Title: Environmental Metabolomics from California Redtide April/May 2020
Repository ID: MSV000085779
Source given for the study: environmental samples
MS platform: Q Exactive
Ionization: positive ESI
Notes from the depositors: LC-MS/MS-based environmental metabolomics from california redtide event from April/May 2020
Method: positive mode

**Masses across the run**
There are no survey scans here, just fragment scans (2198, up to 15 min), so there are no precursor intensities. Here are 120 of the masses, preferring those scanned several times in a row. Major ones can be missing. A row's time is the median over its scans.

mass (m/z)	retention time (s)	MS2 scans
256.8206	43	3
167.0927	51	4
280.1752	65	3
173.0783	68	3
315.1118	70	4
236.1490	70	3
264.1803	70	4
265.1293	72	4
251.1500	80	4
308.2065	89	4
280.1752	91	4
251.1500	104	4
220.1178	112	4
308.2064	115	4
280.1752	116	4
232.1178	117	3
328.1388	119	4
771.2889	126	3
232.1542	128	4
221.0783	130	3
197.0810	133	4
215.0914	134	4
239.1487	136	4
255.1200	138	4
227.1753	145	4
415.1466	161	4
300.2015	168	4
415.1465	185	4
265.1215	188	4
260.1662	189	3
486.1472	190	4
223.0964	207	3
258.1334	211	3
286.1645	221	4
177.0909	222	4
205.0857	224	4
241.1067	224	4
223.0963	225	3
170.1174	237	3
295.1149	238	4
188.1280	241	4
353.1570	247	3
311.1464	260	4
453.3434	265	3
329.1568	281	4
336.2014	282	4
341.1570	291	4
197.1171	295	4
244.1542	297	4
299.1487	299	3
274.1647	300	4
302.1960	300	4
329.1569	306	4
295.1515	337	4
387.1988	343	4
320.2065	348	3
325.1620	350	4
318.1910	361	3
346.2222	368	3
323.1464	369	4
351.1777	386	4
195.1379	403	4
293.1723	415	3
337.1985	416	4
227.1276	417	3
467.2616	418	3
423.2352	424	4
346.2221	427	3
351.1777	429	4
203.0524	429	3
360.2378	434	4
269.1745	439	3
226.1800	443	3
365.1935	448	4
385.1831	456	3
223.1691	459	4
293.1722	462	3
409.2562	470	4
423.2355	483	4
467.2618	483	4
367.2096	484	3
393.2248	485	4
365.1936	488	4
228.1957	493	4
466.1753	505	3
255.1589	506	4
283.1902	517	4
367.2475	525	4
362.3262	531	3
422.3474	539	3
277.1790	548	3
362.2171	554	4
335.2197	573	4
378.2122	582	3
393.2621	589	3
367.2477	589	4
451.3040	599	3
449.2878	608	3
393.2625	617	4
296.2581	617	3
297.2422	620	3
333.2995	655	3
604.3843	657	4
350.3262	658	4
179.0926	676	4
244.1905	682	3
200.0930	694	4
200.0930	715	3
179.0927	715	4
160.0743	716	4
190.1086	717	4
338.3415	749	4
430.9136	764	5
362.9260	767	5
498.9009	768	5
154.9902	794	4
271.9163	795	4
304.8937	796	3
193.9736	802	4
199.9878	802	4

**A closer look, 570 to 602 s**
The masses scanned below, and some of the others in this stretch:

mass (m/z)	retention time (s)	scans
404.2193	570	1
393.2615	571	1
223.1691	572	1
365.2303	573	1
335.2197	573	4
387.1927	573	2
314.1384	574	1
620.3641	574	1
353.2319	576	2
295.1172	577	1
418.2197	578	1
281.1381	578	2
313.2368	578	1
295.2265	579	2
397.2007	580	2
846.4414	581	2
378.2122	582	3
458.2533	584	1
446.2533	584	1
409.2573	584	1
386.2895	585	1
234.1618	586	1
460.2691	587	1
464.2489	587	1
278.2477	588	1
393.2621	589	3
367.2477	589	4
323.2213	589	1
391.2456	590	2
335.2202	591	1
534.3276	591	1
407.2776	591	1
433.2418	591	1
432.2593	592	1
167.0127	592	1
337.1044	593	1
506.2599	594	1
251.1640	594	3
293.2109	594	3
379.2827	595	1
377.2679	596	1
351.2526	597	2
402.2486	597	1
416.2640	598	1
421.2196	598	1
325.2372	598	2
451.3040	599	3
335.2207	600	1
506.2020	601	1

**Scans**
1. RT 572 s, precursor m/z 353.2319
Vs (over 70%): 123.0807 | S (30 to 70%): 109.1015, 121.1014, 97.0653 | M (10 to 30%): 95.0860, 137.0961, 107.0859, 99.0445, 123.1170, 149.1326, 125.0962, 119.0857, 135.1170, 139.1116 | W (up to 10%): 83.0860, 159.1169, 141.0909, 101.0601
Composition C20H33O5+; not identified further. (p = 1.00).
Assigned peaks: 83.0860 C6H11+; 95.0860 C7H11+; 97.0653 C6H9O+; 99.0445 C5H7O2+; 101.0601 C5H9O2+; 107.0859 C8H11+; 109.1015 C8H13+; 119.0857 C9H11+; 123.1170 C9H15+; 125.0962 C8H13O+; 135.1170 C10H15+; 139.1116 C9H15O+; 141.0909 C8H13O2+; 149.1326 C11H17+; 159.1169 C12H15+

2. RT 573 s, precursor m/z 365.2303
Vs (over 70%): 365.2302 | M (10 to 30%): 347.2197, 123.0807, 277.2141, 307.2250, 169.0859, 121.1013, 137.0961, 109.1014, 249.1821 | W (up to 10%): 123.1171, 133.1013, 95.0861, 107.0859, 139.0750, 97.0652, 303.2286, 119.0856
Tentative composition C19H34NaO5+. (p = 0.54).
Possible structures for C19H34O5 [M+Na]+ (probability): CCC1OC(=O)CC(O)C(C)C(O)C(C)CCC(=O)C(C)CC1C: 0.17; CC1CCCC(O)CCCOC(=O)CC(O)C(C)(C)C(=O)C(C)C1: 0.08; CC1CCCOC(=O)CC(O)C(C)C(=O)C(C)C(O)C(C)CCC1: 0.03; not listed: 0.72
Assigned peaks: 95.0861 C7H11+; 97.0652 C6H9O+; 107.0859 C8H11+; 109.1014 C8H13+; 119.0856 C9H11+; 123.1171 C9H15+; 133.1013 C10H13+; 139.0750 C8H11O2+; 169.0859 C9H13O3+; 249.1821 C14H26NaO2+; 277.2141 C16H30NaO2+; 307.2250 C17H32NaO3+; 347.2197 C19H32NaO4+; 365.2302 C19H34NaO5+ (precursor)

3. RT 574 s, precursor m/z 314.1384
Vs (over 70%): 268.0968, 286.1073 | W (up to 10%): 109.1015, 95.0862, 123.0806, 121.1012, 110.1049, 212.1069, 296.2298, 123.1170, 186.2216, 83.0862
Likely Coumarin 314, CCOC(=O)c1cc2cc3c4c(c2oc1=O)CCCN4CCC3 (C18H19NO4, [M+H]+). (p = 0.80). Class: Coumarins and derivatives.
Possible structures for C18H19NO4 [M+H]+ (probability): Coumarin 314, CCOC(=O)c1cc2cc3c4c(c2oc1=O)CCCN4CCC3: 0.80; not listed: 0.20
Assigned peaks: 109.1015 C8H13+; 268.0968 C16H14NO3+; 286.1073 C16H16NO4+

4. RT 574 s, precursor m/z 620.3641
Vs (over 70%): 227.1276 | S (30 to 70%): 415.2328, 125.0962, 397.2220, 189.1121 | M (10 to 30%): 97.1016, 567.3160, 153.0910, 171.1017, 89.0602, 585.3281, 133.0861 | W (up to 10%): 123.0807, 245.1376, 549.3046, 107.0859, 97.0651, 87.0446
Tentative composition C30H54NO12+.
Assigned peaks: 87.0446 C4H7O2+; 89.0602 C4H9O2+; 97.0651 C6H9O+; 97.1016 C7H13+; 107.0859 C8H11+; 125.0962 C8H13O+; 133.0861 C6H13O3+; 153.0910 C9H13O2+; 171.1017 C9H15O3+; 189.1121 C9H17O4+; 227.1276 C12H19O4+; 397.2220 C21H33O7+; 415.2328 C21H35O8+; 567.3160 C30H47O10+; 585.3281 C30H49O11+

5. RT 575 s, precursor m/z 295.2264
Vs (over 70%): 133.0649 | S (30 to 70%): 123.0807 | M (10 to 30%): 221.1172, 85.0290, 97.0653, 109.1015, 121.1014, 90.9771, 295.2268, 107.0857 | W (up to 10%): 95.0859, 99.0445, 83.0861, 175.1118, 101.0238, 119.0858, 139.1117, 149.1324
Composition C18H31O3+; not identified further. This scan alone may not settle the call. (p = 0.98).
Assigned peaks: 83.0861 C6H11+; 85.0290 C4H5O2+; 95.0859 C7H11+; 97.0653 C6H9O+; 99.0445 C5H7O2+; 101.0238 C4H5O3+; 107.0857 C8H11+; 109.1015 C8H13+; 119.0858 C9H11+; 133.0649 C9H9O+; 139.1117 C9H15O+; 149.1324 C11H17+; 295.2268 C18H31O3+ (precursor)

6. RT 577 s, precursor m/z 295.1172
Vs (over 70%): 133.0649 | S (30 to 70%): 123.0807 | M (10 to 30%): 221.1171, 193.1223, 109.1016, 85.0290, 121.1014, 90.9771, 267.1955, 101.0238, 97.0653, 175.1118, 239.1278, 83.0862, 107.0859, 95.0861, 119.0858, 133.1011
Composition C15H19O6+; not identified further. (p = 0.98).
Assigned peaks: 83.0862 C6H11+; 85.0290 C4H5O2+; 95.0861 C7H11+; 97.0653 C6H9O+; 101.0238 C4H5O3+; 107.0859 C8H11+; 109.1016 C8H13+; 119.0858 C9H11+; 133.0649 C9H9O+; 133.1011 C10H13+; 175.1118 C12H15O+; 193.1223 C12H17O2+; 221.1171 C13H17O3+; 239.1278 C13H19O4+

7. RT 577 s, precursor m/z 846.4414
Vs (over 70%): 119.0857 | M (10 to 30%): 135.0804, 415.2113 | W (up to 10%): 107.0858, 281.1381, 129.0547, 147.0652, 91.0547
Small ions: 135.0804 C9H11O+, 119.0857 C9H11+, 107.0858 C8H11+. Formula: undetermined. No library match.

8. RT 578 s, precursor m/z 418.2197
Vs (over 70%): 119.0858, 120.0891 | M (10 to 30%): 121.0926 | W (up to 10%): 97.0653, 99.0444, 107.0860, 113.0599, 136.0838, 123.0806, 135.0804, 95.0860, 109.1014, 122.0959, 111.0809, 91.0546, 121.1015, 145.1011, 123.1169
Small ions: 135.0804 C9H11O+, 119.0858 C9H11+, 113.0599 C6H9O2+, 107.0860 C8H11+, 99.0444 C5H7O2+, 97.0653 C6H9O+. Formula: undetermined. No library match.

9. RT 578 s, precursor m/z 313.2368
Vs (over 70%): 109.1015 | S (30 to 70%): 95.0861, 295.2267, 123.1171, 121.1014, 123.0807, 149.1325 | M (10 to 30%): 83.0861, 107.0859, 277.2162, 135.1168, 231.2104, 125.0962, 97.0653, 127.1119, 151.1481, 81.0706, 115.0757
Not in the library, but it fragments like Nephrosteranic acid (CCCCCCCCCCCC1OC(=O)C(C)C1C(=O)O) offset by +14.0157 = +CH2. So [M+H]+ of C18H32O4. The formula is firmer than the structure.
Assigned peaks: 81.0706 C6H9+; 83.0861 C6H11+; 95.0861 C7H11+; 97.0653 C6H9O+; 107.0859 C8H11+; 109.1015 C8H13+; 123.1171 C9H15+; 125.0962 C8H13O+; 135.1168 C10H15+; 149.1325 C11H17+; 151.1481 C11H19+; 231.2104 C17H27+; 277.2162 C18H29O2+; 295.2267 C18H31O3+

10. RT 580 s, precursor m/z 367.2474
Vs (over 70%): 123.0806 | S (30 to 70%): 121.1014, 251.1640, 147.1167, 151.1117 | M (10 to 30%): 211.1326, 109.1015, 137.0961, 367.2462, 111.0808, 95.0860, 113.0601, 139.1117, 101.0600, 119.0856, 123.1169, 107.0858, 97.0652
Composition C21H35O5+; not identified further. (p = 1.00).
Assigned peaks: 95.0860 C7H11+; 97.0652 C6H9O+; 101.0600 C5H9O2+; 107.0858 C8H11+; 109.1015 C8H13+; 111.0808 C7H11O+; 113.0601 C6H9O2+; 119.0856 C9H11+; 123.1169 C9H15+; 139.1117 C9H15O+; 147.1167 C11H15+; 151.1117 C10H15O+; 211.1326 C12H19O3+; 251.1640 C15H23O3+; 367.2462 C21H35O5+ (precursor)

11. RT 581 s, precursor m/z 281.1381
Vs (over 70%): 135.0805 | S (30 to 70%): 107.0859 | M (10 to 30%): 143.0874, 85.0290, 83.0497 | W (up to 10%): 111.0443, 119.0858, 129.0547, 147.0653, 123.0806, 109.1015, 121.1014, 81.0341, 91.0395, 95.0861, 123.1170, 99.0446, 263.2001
Composition C15H21O5+; not identified further. (p = 0.99).
Possible structures for C15H22O6 [M+H-H2O]+ (probability): Cc1ccc(C2OC(CO)C(O)C(C(O)CO)O2)cc1C: 0.09; Cc1ccc(C2OCC(O)C(C(O)C(O)CO)O2)c(C)c1: 0.05; not listed: 0.86
Assigned peaks: 81.0341 C5H5O+; 83.0497 C5H7O+; 85.0290 C4H5O2+; 91.0395 C3H7O3+; 95.0861 C7H11+; 107.0859 C8H11+; 109.1015 C8H13+; 111.0443 C6H7O2+; 119.0858 C9H11+; 123.1170 C9H15+; 129.0547 C6H9O3+; 135.0805 C9H11O+; 147.0653 C6H11O4+

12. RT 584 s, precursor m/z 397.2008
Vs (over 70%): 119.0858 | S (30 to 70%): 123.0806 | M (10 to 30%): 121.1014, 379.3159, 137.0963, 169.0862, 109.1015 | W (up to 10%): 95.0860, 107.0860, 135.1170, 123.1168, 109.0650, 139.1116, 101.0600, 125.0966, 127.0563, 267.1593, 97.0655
Formula candidates: C24H29O5+ 0.89. Under C24H29O5+: assigned product ions: 267.1593 C15H23O4+, 169.0862 C9H13O3+, 139.1116 C9H15O+, 135.1170 C10H15+, 125.0966 C8H13O+, 123.1168 C9H15+, 119.0858 C9H11+, 109.1015 C8H13+, 109.0650 C7H9O+, 107.0860 C8H11+, 101.0600 C5H9O2+, 97.0655 C6H9O+, 95.0860 C7H11+. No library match.

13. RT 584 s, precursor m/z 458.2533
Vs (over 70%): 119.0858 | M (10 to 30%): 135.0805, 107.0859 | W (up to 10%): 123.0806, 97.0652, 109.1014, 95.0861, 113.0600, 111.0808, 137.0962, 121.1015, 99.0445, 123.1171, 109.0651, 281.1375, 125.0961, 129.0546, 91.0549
Composition C26H36NO6+; not identified further. This scan alone may not settle the call. (p = 0.91).
Assigned peaks: 95.0861 C7H11+; 97.0652 C6H9O+; 107.0859 C8H11+; 109.1014 C8H13+; 111.0808 C7H11O+; 113.0600 C6H9O2+; 119.0858 C9H11+; 135.0805 C9H11O+

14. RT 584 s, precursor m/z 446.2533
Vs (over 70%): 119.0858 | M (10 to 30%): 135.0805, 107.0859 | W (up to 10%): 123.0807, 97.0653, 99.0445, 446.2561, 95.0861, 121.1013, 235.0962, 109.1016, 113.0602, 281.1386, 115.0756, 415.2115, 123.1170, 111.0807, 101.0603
Likely formula C25H32O6 ([M+NH4]+, ion C25H36NO6+). (p = 0.86).
Possible structures for C25H32O6 [M+NH4]+ (probability): Cc1ccc(C2OC(C(O)CO)C3OC(c4ccc(C)c(C)c4)OC(C)C3O2)cc1C: 0.13; Cc1ccc(C2OC3COC(c4ccc(C(C)C)cc4)OC3C(C(O)CO)O2)cc1C: 0.09; Cc1ccc(C2OCC3OC(c4ccc(C(C)C)cc4)OC(C(O)CO)C3O2)cc1C: 0.05; not listed: 0.73
Assigned peaks: 95.0861 C7H11+; 97.0653 C6H9O+; 99.0445 C5H7O2+; 107.0859 C8H11+; 109.1016 C8H13+; 113.0602 C6H9O2+; 119.0858 C9H11+; 135.0805 C9H11O+; 235.0962 C13H15O4+; 446.2561 C25H36NO6+ (precursor)

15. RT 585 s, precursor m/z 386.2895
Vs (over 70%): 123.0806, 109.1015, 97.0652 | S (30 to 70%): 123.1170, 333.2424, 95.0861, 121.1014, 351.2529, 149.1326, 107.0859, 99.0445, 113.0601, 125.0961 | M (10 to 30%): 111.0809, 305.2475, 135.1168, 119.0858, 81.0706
Composition C21H40NO5+; not identified further. (p = 0.99).
Assigned peaks: 81.0706 C6H9+; 95.0861 C7H11+; 97.0652 C6H9O+; 99.0445 C5H7O2+; 107.0859 C8H11+; 109.1015 C8H13+; 111.0809 C7H11O+; 113.0601 C6H9O2+; 119.0858 C9H11+; 123.1170 C9H15+; 125.0961 C8H13O+; 135.1168 C10H15+; 149.1326 C11H17+; 305.2475 C20H33O2+; 333.2424 C21H33O3+; 351.2529 C21H35O4+

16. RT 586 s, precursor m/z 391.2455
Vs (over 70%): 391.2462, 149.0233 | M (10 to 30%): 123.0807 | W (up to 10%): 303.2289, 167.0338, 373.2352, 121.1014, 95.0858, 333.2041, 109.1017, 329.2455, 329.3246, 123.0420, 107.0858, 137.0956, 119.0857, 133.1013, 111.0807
Likely formula C21H36O5 ([M+Na]+, ion C21H36NaO5+). (p = 0.97).
Assigned peaks: 95.0858 C7H11+; 149.0233 C8H5O3+; 167.0338 C8H7O4+; 333.2041 C18H30NaO4+; 373.2352 C21H34NaO4+; 391.2462 C21H36NaO5+ (precursor)

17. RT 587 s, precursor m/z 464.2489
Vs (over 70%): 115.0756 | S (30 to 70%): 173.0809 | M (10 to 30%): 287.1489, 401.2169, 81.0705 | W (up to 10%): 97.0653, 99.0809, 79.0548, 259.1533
Tentative composition C21H38NO10+. (p = 0.64).
Assigned peaks: 81.0705 C6H9+; 97.0653 C6H9O+; 99.0809 C6H11O+; 115.0756 C6H11O2+; 173.0809 C8H13O4+; 287.1489 C14H23O6+; 401.2169 C20H33O8+

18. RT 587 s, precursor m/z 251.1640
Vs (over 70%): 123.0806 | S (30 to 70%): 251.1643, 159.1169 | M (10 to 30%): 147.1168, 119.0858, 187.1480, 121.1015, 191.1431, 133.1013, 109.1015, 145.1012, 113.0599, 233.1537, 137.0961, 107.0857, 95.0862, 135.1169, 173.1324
Composition C15H23O3+; not identified further. (p = 1.00).
Assigned peaks: 95.0862 C7H11+; 107.0857 C8H11+; 109.1015 C8H13+; 113.0599 C6H9O2+; 119.0858 C9H11+; 133.1013 C10H13+; 135.1169 C10H15+; 145.1012 C11H13+; 147.1168 C11H15+; 159.1169 C12H15+; 173.1324 C13H17+; 187.1480 C14H19+; 191.1431 C13H19O+; 233.1537 C15H21O2+; 251.1643 C15H23O3+ (precursor)

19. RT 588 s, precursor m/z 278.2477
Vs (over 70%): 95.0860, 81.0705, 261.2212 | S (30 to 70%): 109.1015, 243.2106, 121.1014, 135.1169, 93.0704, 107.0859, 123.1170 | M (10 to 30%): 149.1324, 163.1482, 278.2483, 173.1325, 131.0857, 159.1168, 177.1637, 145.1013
Composition C18H32NO+; not identified further. (p = 0.96).
Assigned peaks: 81.0705 C6H9+; 93.0704 C7H9+; 95.0860 C7H11+; 107.0859 C8H11+; 109.1015 C8H13+; 123.1170 C9H15+; 131.0857 C10H11+; 135.1169 C10H15+; 145.1013 C11H13+; 149.1324 C11H17+; 163.1482 C12H19+; 177.1637 C13H21+; 243.2106 C18H27+; 261.2212 C18H29O+; 278.2483 C18H32NO+ (precursor)

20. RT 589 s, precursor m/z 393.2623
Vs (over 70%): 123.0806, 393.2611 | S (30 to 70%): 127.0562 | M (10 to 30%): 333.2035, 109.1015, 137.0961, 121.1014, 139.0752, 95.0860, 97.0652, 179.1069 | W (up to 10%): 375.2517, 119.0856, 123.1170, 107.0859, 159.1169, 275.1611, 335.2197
Small ions: 159.1169 C12H15+, 123.1170 C9H15+, 119.0856 C9H11+, 109.1015 C8H13+, 107.0859 C8H11+, 97.0652 C6H9O+, 95.0860 C7H11+. Formula: undetermined. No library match.

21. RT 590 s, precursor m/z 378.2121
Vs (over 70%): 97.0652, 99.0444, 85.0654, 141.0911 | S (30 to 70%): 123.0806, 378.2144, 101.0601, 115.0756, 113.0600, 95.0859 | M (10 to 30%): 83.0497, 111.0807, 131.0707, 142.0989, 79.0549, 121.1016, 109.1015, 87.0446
Tentative composition C17H32NO8+. (p = 0.63).
Assigned peaks: 79.0549 C6H7+; 83.0497 C5H7O+; 85.0654 C5H9O+; 87.0446 C4H7O2+; 95.0859 C7H11+; 97.0652 C6H9O+; 99.0444 C5H7O2+; 101.0601 C5H9O2+; 109.1015 C8H13+; 111.0807 C7H11O+; 113.0600 C6H9O2+; 115.0756 C6H11O2+; 131.0707 C6H11O3+; 141.0911 C8H13O2+; 378.2144 C17H32NO8+ (precursor)

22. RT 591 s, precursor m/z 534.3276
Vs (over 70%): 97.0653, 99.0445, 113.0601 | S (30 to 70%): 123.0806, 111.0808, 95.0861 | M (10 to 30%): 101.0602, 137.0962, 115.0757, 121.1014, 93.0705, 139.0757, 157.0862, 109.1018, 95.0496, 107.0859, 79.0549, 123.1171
Formula candidates: C26H48NO10+ 0.71; C27H52NO5S2+ 0.11. If right, neutral C26H44O10, [M+NH4]+. Under C26H48NO10+: assigned product ions: 157.0862 C8H13O3+, 139.0757 C8H11O2+, 123.1171 C9H15+, 115.0757 C6H11O2+, 113.0601 C6H9O2+, 111.0808 C7H11O+, 109.1018 C8H13+, 107.0859 C8H11+, 101.0602 C5H9O2+, 99.0445 C5H7O2+, 97.0653 C6H9O+, 95.0861 C7H11+, 95.0496 C6H7O+, 93.0705 C7H9+, 79.0549 C6H7+. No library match.

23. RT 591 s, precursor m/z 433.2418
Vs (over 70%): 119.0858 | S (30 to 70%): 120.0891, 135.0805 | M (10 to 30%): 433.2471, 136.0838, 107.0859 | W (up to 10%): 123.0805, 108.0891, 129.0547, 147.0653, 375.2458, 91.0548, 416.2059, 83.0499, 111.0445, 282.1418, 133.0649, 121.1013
Small ions: 135.0805 C9H11O+, 119.0858 C9H11+, 107.0859 C8H11+. Formula: undetermined. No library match.

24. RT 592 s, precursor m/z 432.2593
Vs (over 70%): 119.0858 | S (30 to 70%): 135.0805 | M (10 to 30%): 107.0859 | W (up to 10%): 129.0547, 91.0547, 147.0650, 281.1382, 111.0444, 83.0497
Tentative composition C21H38NO8+. This ion alone may not settle the call. (p = 0.57).
Assigned peaks: 107.0859 C8H11+; 119.0858 C9H11+; 135.0805 C9H11O+

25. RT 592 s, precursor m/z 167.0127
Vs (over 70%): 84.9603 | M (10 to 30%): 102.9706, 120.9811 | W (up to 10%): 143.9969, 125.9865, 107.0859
Reads as inorganic or metal-containing ion. (p = 0.80)

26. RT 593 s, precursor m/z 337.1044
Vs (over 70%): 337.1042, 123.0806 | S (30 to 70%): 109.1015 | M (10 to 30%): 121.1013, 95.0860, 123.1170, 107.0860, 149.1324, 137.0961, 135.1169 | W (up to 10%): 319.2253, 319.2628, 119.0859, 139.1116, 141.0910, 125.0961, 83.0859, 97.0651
Likely formula C18H18O5 ([M+Na]+, ion C18H18NaO5+). (p = 0.92).
Assigned peaks: 83.0859 C6H11+; 95.0860 C7H11+; 97.0651 C6H9O+; 107.0860 C8H11+; 109.1015 C8H13+; 119.0859 C9H11+; 125.0961 C8H13O+; 135.1169 C10H15+; 141.0910 C8H13O2+; 337.1042 C18H18NaO5+ (precursor)

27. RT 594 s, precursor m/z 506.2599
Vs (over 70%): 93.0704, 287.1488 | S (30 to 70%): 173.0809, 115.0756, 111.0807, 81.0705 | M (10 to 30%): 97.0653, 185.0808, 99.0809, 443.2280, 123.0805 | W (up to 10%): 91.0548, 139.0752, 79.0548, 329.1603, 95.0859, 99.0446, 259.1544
Formula candidates: C23H40NO11+ 0.68. If right, neutral C23H36O11, [M+NH4]+. Under C23H40NO11+: fragment formulas: 443.2280 C22H35O9+, 329.1603 C16H25O7+, 287.1488 C14H23O6+, 259.1544 C13H23O5+, 185.0808 C9H13O4+, 173.0809 C8H13O4+, 139.0752 C8H11O2+, 115.0756 C6H11O2+, 111.0807 C7H11O+, 99.0809 C6H11O+, 99.0446 C5H7O2+, 97.0653 C6H9O+, 95.0859 C7H11+, 93.0704 C7H9+, 91.0548 C7H7+, 81.0705 C6H9+, 79.0548 C6H7+. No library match.

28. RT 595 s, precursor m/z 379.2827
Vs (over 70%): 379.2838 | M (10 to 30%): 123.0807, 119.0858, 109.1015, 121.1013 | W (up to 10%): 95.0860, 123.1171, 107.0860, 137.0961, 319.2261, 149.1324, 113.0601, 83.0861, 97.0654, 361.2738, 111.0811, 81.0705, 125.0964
Composition C23H39O4+; not identified further. (p = 1.00).
Assigned peaks: 81.0705 C6H9+; 83.0861 C6H11+; 95.0860 C7H11+; 97.0654 C6H9O+; 107.0860 C8H11+; 109.1015 C8H13+; 111.0811 C7H11O+; 113.0601 C6H9O2+; 119.0858 C9H11+; 123.1171 C9H15+; 125.0964 C8H13O+; 149.1324 C11H17+; 361.2738 C23H37O3+; 379.2838 C23H39O4+ (precursor)

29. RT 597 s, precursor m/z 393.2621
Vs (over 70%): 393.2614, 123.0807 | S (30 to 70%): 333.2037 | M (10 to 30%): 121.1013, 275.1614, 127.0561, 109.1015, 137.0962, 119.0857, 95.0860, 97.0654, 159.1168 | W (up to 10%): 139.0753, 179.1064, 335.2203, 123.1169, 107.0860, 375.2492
Small ions: 159.1168 C12H15+, 123.1169 C9H15+, 119.0857 C9H11+, 109.1015 C8H13+, 107.0860 C8H11+, 97.0654 C6H9O+, 95.0860 C7H11+. Formula: undetermined. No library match.

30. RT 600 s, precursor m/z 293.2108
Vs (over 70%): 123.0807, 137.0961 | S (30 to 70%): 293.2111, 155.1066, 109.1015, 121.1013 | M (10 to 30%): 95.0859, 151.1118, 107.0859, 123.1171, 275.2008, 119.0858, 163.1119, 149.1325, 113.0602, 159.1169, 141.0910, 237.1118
Composition C18H29O3+; not identified further. (p = 1.00).
Assigned peaks: 95.0859 C7H11+; 107.0859 C8H11+; 109.1015 C8H13+; 113.0602 C6H9O2+; 119.0858 C9H11+; 123.1171 C9H15+; 141.0910 C8H13O2+; 149.1325 C11H17+; 151.1118 C10H15O+; 155.1066 C9H15O2+; 159.1169 C12H15+; 163.1119 C11H15O+; 275.2008 C18H27O2+; 293.2111 C18H29O3+ (precursor)

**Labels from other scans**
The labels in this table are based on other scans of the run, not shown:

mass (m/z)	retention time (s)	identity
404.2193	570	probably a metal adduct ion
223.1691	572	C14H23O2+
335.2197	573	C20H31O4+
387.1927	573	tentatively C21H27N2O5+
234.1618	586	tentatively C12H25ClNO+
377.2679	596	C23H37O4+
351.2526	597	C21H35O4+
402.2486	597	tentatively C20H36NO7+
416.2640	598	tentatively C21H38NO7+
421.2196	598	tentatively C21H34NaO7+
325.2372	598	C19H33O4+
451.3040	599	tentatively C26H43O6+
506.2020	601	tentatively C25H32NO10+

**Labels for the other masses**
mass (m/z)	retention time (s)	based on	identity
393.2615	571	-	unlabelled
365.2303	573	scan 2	tentatively C19H34NaO5+
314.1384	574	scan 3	likely Coumarin 314, C18H19NO4 [M+H]+, usually a lab contaminant
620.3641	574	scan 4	tentatively C30H54NO12+
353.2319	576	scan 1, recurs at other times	C20H33O5+ (perhaps background, or a peak's tail)
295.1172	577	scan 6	C15H19O6+
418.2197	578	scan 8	unlabelled
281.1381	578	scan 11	C15H21O5+
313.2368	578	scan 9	probably C18H32O4 [M+H]+
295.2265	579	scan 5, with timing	probably [M+H-H2O]+ of the molecule that gives 313.2368 (C18H32O4)
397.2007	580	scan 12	unlabelled
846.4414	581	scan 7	unlabelled
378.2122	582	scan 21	tentatively C17H32NO8+
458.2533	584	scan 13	probably C26H36NO6+
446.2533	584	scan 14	probably C25H32O6 [M+NH4]+
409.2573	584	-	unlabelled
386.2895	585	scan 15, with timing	probably [M+NH4]+ of the molecule that gives 391.2456 (C21H36O5)
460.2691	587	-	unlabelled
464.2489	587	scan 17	tentatively C21H38NO10+
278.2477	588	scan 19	C18H32NO+
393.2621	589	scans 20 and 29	unlabelled
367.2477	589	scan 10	C21H35O5+
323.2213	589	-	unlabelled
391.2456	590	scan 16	probably C21H36O5 [M+Na]+
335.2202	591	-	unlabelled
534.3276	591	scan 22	unlabelled
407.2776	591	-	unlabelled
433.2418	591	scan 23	unlabelled
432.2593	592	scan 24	tentatively C21H38NO8+
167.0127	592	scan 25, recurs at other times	probably an inorganic or metal-containing ion (perhaps background, or a peak's tail)
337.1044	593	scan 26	probably C18H18O5 [M+Na]+
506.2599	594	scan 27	unlabelled
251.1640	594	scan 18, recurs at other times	C15H23O3+ (perhaps background, or a peak's tail)
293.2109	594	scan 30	C18H29O3+
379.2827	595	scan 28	C23H39O4+
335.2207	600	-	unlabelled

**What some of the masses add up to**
- At 578 s, 2 masses probably come from one molecule, C18H32O4: 313.2368 [M+H]+ and 295.2265 [M+H-H2O]+.
- At 590 s, 2 masses probably come from one molecule, C21H36O5: 391.2456 [M+Na]+ and 386.2895 [M+NH4]+.